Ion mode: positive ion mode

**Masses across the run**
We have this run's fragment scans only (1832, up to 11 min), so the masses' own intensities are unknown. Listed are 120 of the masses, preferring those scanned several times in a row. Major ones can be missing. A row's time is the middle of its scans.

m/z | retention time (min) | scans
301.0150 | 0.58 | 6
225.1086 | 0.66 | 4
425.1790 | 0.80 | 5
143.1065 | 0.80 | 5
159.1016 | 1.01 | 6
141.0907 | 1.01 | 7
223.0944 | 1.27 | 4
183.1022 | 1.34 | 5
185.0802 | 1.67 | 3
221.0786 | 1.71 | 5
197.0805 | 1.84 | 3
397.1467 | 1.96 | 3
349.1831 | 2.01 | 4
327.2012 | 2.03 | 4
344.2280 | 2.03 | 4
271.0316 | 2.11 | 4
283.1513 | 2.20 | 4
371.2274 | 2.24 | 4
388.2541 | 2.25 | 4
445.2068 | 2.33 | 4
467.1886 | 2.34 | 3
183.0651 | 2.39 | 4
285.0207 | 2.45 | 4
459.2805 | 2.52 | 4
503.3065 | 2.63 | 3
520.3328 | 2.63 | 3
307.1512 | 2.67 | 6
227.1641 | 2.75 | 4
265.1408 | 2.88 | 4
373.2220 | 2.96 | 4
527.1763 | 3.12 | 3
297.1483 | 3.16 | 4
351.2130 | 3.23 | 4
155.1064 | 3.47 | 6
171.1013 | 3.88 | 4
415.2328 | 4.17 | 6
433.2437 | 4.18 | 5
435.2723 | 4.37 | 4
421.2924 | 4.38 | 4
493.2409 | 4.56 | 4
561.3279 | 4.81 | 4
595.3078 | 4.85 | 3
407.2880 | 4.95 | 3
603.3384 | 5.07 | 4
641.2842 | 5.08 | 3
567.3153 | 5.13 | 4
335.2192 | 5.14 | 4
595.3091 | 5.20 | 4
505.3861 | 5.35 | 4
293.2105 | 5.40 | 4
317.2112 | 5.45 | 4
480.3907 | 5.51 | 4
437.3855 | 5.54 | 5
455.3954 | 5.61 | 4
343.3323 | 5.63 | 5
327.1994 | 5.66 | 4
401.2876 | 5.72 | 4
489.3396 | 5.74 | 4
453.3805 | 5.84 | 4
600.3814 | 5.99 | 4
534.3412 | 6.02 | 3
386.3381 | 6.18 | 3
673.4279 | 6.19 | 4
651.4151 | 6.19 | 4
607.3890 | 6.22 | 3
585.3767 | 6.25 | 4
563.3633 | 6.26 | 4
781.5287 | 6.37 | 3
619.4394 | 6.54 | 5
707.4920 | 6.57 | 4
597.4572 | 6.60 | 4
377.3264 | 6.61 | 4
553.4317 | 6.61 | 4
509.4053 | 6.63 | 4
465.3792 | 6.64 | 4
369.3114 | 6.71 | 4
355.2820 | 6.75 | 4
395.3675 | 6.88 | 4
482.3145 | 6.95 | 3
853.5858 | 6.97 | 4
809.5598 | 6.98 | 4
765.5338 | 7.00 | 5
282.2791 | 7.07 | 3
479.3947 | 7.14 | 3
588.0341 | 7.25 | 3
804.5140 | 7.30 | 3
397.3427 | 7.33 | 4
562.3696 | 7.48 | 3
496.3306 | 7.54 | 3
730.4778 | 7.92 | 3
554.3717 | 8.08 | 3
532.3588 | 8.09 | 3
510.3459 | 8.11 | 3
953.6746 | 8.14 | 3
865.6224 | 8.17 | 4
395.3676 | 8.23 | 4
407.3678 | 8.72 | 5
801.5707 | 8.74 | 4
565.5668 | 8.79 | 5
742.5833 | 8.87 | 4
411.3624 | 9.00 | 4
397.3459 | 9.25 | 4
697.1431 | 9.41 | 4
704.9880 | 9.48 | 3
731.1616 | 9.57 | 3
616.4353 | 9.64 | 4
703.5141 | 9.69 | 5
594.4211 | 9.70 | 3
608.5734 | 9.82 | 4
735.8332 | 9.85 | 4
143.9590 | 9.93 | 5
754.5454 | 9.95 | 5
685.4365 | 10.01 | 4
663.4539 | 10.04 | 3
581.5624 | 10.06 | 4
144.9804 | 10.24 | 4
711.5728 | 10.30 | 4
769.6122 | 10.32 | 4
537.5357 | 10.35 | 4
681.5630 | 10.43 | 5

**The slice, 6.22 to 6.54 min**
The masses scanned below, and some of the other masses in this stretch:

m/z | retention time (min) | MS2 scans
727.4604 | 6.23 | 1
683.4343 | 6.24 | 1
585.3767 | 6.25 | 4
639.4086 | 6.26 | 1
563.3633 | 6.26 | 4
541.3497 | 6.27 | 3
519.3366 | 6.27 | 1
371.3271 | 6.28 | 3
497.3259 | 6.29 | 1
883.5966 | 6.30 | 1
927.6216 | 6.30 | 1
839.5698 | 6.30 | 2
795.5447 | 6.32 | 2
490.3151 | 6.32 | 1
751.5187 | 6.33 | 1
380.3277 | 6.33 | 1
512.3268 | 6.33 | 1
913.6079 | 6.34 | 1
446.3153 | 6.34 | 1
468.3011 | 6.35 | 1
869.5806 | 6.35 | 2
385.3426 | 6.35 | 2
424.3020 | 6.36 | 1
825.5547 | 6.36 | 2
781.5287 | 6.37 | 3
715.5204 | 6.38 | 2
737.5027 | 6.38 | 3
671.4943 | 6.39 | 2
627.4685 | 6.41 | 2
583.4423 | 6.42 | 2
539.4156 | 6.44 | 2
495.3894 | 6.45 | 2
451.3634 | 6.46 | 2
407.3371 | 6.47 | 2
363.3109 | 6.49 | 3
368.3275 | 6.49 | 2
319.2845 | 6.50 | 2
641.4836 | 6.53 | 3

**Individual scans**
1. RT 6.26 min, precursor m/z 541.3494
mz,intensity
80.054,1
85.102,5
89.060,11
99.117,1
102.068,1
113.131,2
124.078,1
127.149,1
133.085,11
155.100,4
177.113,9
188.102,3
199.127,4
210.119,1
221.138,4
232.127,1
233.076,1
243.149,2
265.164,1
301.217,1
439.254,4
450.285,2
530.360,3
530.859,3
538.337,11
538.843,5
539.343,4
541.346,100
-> Neutral losses: C3H9NO2 to 450.285. Small ions: 127.149 C9H19+, 99.117 C7H15+, 89.060 C4H9O2+, 85.102 C6H13+.

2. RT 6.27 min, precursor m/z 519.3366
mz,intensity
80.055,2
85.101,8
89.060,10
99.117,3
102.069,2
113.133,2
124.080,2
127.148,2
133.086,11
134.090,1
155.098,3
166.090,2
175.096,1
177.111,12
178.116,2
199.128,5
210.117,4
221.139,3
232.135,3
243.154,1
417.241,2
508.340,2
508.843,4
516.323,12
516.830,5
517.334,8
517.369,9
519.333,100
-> Small ions: 133.086 C6H13O3+, 127.148 C9H19+, 113.133 C8H17+, 99.117 C7H15+, 85.101 C6H13+.

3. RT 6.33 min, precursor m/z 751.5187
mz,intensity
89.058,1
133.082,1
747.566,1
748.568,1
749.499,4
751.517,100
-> Best ion formula, uncertain: C43H77O6P2+. This scan alone may not settle the call.

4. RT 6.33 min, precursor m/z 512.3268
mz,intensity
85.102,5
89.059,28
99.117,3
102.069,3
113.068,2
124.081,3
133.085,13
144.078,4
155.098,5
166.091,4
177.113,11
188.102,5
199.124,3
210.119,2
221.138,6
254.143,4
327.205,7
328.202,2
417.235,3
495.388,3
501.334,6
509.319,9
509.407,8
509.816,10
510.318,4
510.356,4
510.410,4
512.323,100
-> Small ions: 99.117 C7H15+, 89.059 C4H9O2+, 85.102 C6H13+.

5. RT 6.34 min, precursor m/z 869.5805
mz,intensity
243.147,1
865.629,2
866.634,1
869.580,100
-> Best ion formula, uncertain: C42H86NaO16+. This ion alone may not settle the call.

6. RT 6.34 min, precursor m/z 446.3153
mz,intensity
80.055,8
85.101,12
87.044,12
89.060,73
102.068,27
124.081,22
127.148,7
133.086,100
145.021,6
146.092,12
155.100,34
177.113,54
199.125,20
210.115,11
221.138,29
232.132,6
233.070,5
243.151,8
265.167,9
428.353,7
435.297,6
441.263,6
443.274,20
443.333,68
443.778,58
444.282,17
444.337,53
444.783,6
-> Small ions: 146.092 C5H12N3O2+, 133.086 C6H13O3+, 127.148 C9H19+, 89.060 C4H9O2+, 87.044 C4H7O2+, 85.101 C6H13+.

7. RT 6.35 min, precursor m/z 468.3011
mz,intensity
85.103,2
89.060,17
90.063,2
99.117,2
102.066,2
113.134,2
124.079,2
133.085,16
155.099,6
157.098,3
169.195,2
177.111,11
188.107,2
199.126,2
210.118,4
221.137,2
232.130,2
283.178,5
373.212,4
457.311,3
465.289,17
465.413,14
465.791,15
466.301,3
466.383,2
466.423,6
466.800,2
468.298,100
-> Small ions: 169.195 C12H25+, 102.066 C3H8N3O+, 89.060 C4H9O2+.

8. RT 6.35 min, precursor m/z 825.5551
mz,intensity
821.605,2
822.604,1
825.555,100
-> Best ion formula, uncertain: C40H82NaO15+. This ion alone may not settle the call.

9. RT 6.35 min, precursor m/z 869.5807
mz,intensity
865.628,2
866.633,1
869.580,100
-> Best ion formula, uncertain: C42H86NaO16+. This ion alone may not settle the call.

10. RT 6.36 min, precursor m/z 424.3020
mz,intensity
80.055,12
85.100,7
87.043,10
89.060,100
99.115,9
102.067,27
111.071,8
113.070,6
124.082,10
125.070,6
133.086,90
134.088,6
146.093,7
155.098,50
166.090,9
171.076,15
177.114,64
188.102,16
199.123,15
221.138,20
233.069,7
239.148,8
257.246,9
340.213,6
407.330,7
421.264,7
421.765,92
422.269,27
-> Small ions: 171.076 C7H11N2O3+, 133.086 C6H13O3+, 113.070 C5H9N2O+, 89.060 C4H9O2+.

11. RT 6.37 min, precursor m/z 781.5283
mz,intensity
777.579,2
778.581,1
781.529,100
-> Best ion formula, uncertain: C38H78NaO14+. This ion alone may not settle the call.

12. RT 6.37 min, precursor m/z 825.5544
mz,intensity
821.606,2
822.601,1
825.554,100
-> Best ion formula, uncertain: C40H82NaO15+. This ion alone may not settle the call.

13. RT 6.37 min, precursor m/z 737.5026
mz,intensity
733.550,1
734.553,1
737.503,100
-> Best ion formula, uncertain: C36H74NaO13+. This scan alone may not settle the call.

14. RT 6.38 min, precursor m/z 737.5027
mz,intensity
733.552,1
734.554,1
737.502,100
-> Best ion formula, uncertain: C36H74NaO13+. This scan alone may not settle the call.

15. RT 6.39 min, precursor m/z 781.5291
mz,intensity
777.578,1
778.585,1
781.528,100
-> Best ion formula, uncertain: C38H78NaO14+. This ion alone may not settle the call.

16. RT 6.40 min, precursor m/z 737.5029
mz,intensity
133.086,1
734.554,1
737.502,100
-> Best ion formula, uncertain: C36H74NaO13+. This scan alone may not settle the call.

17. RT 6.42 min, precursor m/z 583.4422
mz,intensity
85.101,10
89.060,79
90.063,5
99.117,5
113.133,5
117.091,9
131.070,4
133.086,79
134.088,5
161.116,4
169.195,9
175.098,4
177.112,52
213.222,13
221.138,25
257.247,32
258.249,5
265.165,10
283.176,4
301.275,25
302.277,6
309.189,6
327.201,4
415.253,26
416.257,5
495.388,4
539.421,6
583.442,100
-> Tentatively Polidocanol, CCCCCCCCCCCCOCCOCCOCCOCCOCCOCCOCCOCCOCCO or a related isomer (C30H62O10, [M+H]+). Estimated probability 0.58. Class: Organooxygen compounds.
Peaks:
85.101 = C6H13+
89.060 = C4H9O2+
99.117 = C7H15+
113.133 = C8H17+
117.091 = C6H13O2+
131.070 = C6H11O3+
133.086 = C6H13O3+
169.195 = C12H25+
177.112 = C8H17O4+
221.138 = C10H21O5+
257.247 = C16H33O2+
265.165 = C12H25O6+
327.201 = C14H31O8+
415.253 = C18H39O10+
495.388 = C26H55O8+ (loss of C4H8O2)
583.442 = C30H63O10+ (precursor)

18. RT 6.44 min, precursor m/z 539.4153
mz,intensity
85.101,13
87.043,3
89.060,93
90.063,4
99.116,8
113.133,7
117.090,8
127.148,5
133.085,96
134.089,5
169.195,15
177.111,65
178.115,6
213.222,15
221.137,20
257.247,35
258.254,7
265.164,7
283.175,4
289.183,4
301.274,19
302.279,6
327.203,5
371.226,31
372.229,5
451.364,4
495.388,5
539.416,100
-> Tentatively Octaethylene glycol monododecyl ether, CCCCCCCCCCCCOCCOCCOCCOCCOCCOCCOCCOCCO or a related isomer (C28H58O9, [M+H]+). Estimated probability 0.51. Class: Organooxygen compounds.
Peaks:
85.101 = C6H13+
89.060 = C4H9O2+
99.116 = C7H15+
113.133 = C8H17+
117.090 = C6H13O2+
127.148 = C9H19+
133.085 = C6H13O3+
169.195 = C12H25+
177.111 = C8H17O4+
213.222 = C14H29O+
257.247 = C16H33O2+
265.164 = C12H25O6+
301.274 = C18H37O3+
371.226 = C16H35O9+
451.364 = C24H51O7+ (loss of C4H8O2)
495.388 = C26H55O8+ (loss of C2H4O)
539.416 = C28H59O9+ (precursor)

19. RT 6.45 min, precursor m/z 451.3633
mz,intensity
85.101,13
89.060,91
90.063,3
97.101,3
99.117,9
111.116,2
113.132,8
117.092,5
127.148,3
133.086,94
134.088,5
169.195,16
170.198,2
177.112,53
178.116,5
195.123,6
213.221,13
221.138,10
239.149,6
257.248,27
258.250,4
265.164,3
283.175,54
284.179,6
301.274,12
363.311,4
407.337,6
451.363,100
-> Likely formula C24H50O7 ([M+H]+, ion C24H51O7+). Estimated probability 0.99. Class: Organooxygen compounds.
Peaks:
85.101 = C6H13+
99.117 = C7H15+
113.132 = C8H17+
117.092 = C6H13O2+
169.195 = C12H25+
195.123 = C8H19O5+
213.221 = C14H29O+
239.149 = C10H23O6+
257.248 = C16H33O2+
283.175 = C12H27O7+
301.274 = C18H37O3+
363.311 = C20H43O5+ (loss of C4H8O2)
407.337 = C22H47O6+ (loss of C2H4O)
451.363 = C24H51O7+ (precursor)
Candidates for C24H50O7 [M+H]+, with the chance of each:
Hexaethylene glycol monododecyl ether, CCCCCCCCCCCCOCCOCCOCCOCCOCCOCCO 0.46
other 0.54

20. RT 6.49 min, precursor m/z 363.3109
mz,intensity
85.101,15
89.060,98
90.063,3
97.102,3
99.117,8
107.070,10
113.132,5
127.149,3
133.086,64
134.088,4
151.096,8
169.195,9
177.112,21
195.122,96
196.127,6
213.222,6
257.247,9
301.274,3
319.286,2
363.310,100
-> Tentatively 3,6,9,12-Tetraoxatetracosan-1-ol, CCCCCCCCCCCCOCCOCCOCCOCCO or a related isomer (C20H42O5, [M+H]+). Estimated probability 0.58. Class: Organooxygen compounds.
Peaks:
85.101 = C6H13+
99.117 = C7H15+
107.070 = C4H11O3+
113.132 = C8H17+
151.096 = C6H15O4+
169.195 = C12H25+
195.122 = C8H19O5+
213.222 = C14H29O+
257.247 = C16H33O2+
363.310 = C20H43O5+ (precursor)
Candidates for C20H42O5 [M+H]+, with the chance of each:
3,6,9,12-Tetraoxatetracosan-1-ol, CCCCCCCCCCCCOCCOCCOCCOCCO 0.41
other 0.59

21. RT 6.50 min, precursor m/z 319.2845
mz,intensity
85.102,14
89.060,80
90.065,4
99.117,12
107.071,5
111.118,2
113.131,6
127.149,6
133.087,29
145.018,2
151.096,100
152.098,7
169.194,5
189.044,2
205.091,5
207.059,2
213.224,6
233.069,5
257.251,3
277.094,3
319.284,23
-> Tentatively Triethylene Glycol Monododecyl Ether, CCCCCCCCCCCCOCCOCCOCCO or a related isomer (C18H38O4, [M+H]+). Estimated probability 0.69. Class: Organooxygen compounds.
Peaks:
85.102 = C6H13+
99.117 = C7H15+
107.071 = C4H11O3+
113.131 = C8H17+
151.096 = C6H15O4+
319.284 = C18H39O4+ (precursor)

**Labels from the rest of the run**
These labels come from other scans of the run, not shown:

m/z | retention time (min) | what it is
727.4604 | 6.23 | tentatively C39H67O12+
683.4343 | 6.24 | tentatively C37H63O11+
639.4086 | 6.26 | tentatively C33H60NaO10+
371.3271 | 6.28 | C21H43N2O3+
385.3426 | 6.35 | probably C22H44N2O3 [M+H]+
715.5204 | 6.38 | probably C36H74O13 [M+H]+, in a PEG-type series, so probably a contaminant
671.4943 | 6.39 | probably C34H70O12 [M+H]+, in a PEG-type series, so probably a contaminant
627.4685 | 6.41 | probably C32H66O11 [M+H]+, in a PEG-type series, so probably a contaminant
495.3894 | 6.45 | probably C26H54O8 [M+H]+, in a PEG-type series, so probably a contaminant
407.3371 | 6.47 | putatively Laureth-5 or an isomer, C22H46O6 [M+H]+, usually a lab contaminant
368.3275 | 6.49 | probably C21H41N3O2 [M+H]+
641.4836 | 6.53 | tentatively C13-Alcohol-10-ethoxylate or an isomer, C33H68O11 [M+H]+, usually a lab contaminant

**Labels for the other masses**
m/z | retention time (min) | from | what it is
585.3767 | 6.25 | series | probably a PEG-type polymer or detergent, one of a series 44.026 Da apart in neutral mass
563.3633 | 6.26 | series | probably a PEG-type polymer or detergent, one of a series 44.026 Da apart in neutral mass
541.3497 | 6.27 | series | probably a PEG-type polymer or detergent, one of a series 44.026 Da apart in neutral mass
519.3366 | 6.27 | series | probably a PEG-type polymer or detergent, one of a series 44.026 Da apart in neutral mass
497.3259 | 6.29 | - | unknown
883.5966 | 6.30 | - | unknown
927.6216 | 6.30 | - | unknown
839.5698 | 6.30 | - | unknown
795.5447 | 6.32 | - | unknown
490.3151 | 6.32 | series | probably a PEG-type polymer or detergent, one of a series 44.026 Da apart in neutral mass
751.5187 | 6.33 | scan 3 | tentatively C43H77O6P2+
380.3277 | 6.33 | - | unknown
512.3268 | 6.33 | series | probably a PEG-type polymer or detergent, one of a series 44.026 Da apart in neutral mass
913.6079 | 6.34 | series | probably a PEG-type polymer or detergent, one of a series 44.026 Da apart in neutral mass
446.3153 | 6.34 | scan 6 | unknown
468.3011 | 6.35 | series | probably a PEG-type polymer or detergent, one of a series 44.026 Da apart in neutral mass
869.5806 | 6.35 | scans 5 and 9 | tentatively C42H86NaO16+, in a PEG-type series, so probably a contaminant
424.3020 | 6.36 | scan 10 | unknown
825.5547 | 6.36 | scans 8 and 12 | tentatively C40H82NaO15+, in a PEG-type series, so probably a contaminant
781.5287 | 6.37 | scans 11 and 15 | tentatively C38H78NaO14+, in a PEG-type series, so probably a contaminant
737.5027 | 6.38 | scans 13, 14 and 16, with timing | probably [M+Na]+ of the molecule that gives 715.5204 (C36H74O13), in a PEG-type series, so probably a contaminant
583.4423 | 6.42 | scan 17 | tentatively Polidocanol or an isomer, C30H62O10 [M+H]+, usually a lab contaminant
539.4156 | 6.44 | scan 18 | tentatively Octaethylene glycol monododecyl ether or an isomer, C28H58O9 [M+H]+, usually a lab contaminant
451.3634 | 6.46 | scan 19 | probably C24H50O7 [M+H]+, in a PEG-type series, so probably a contaminant
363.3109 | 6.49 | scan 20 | tentatively 3,6,9,12-Tetraoxatetracosan-1-ol or an isomer, C20H42O5 [M+H]+, usually a lab contaminant
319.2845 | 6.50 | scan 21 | tentatively Triethylene Glycol Monododecyl Ether or an isomer, C18H38O4 [M+H]+, usually a lab contaminant

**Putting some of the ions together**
- At 6.38 min, 2 masses probably come from one molecule, C36H74O13, in a PEG-type series, so probably a contaminant: 715.5204 [M+H]+ and 737.5027 [M+Na]+.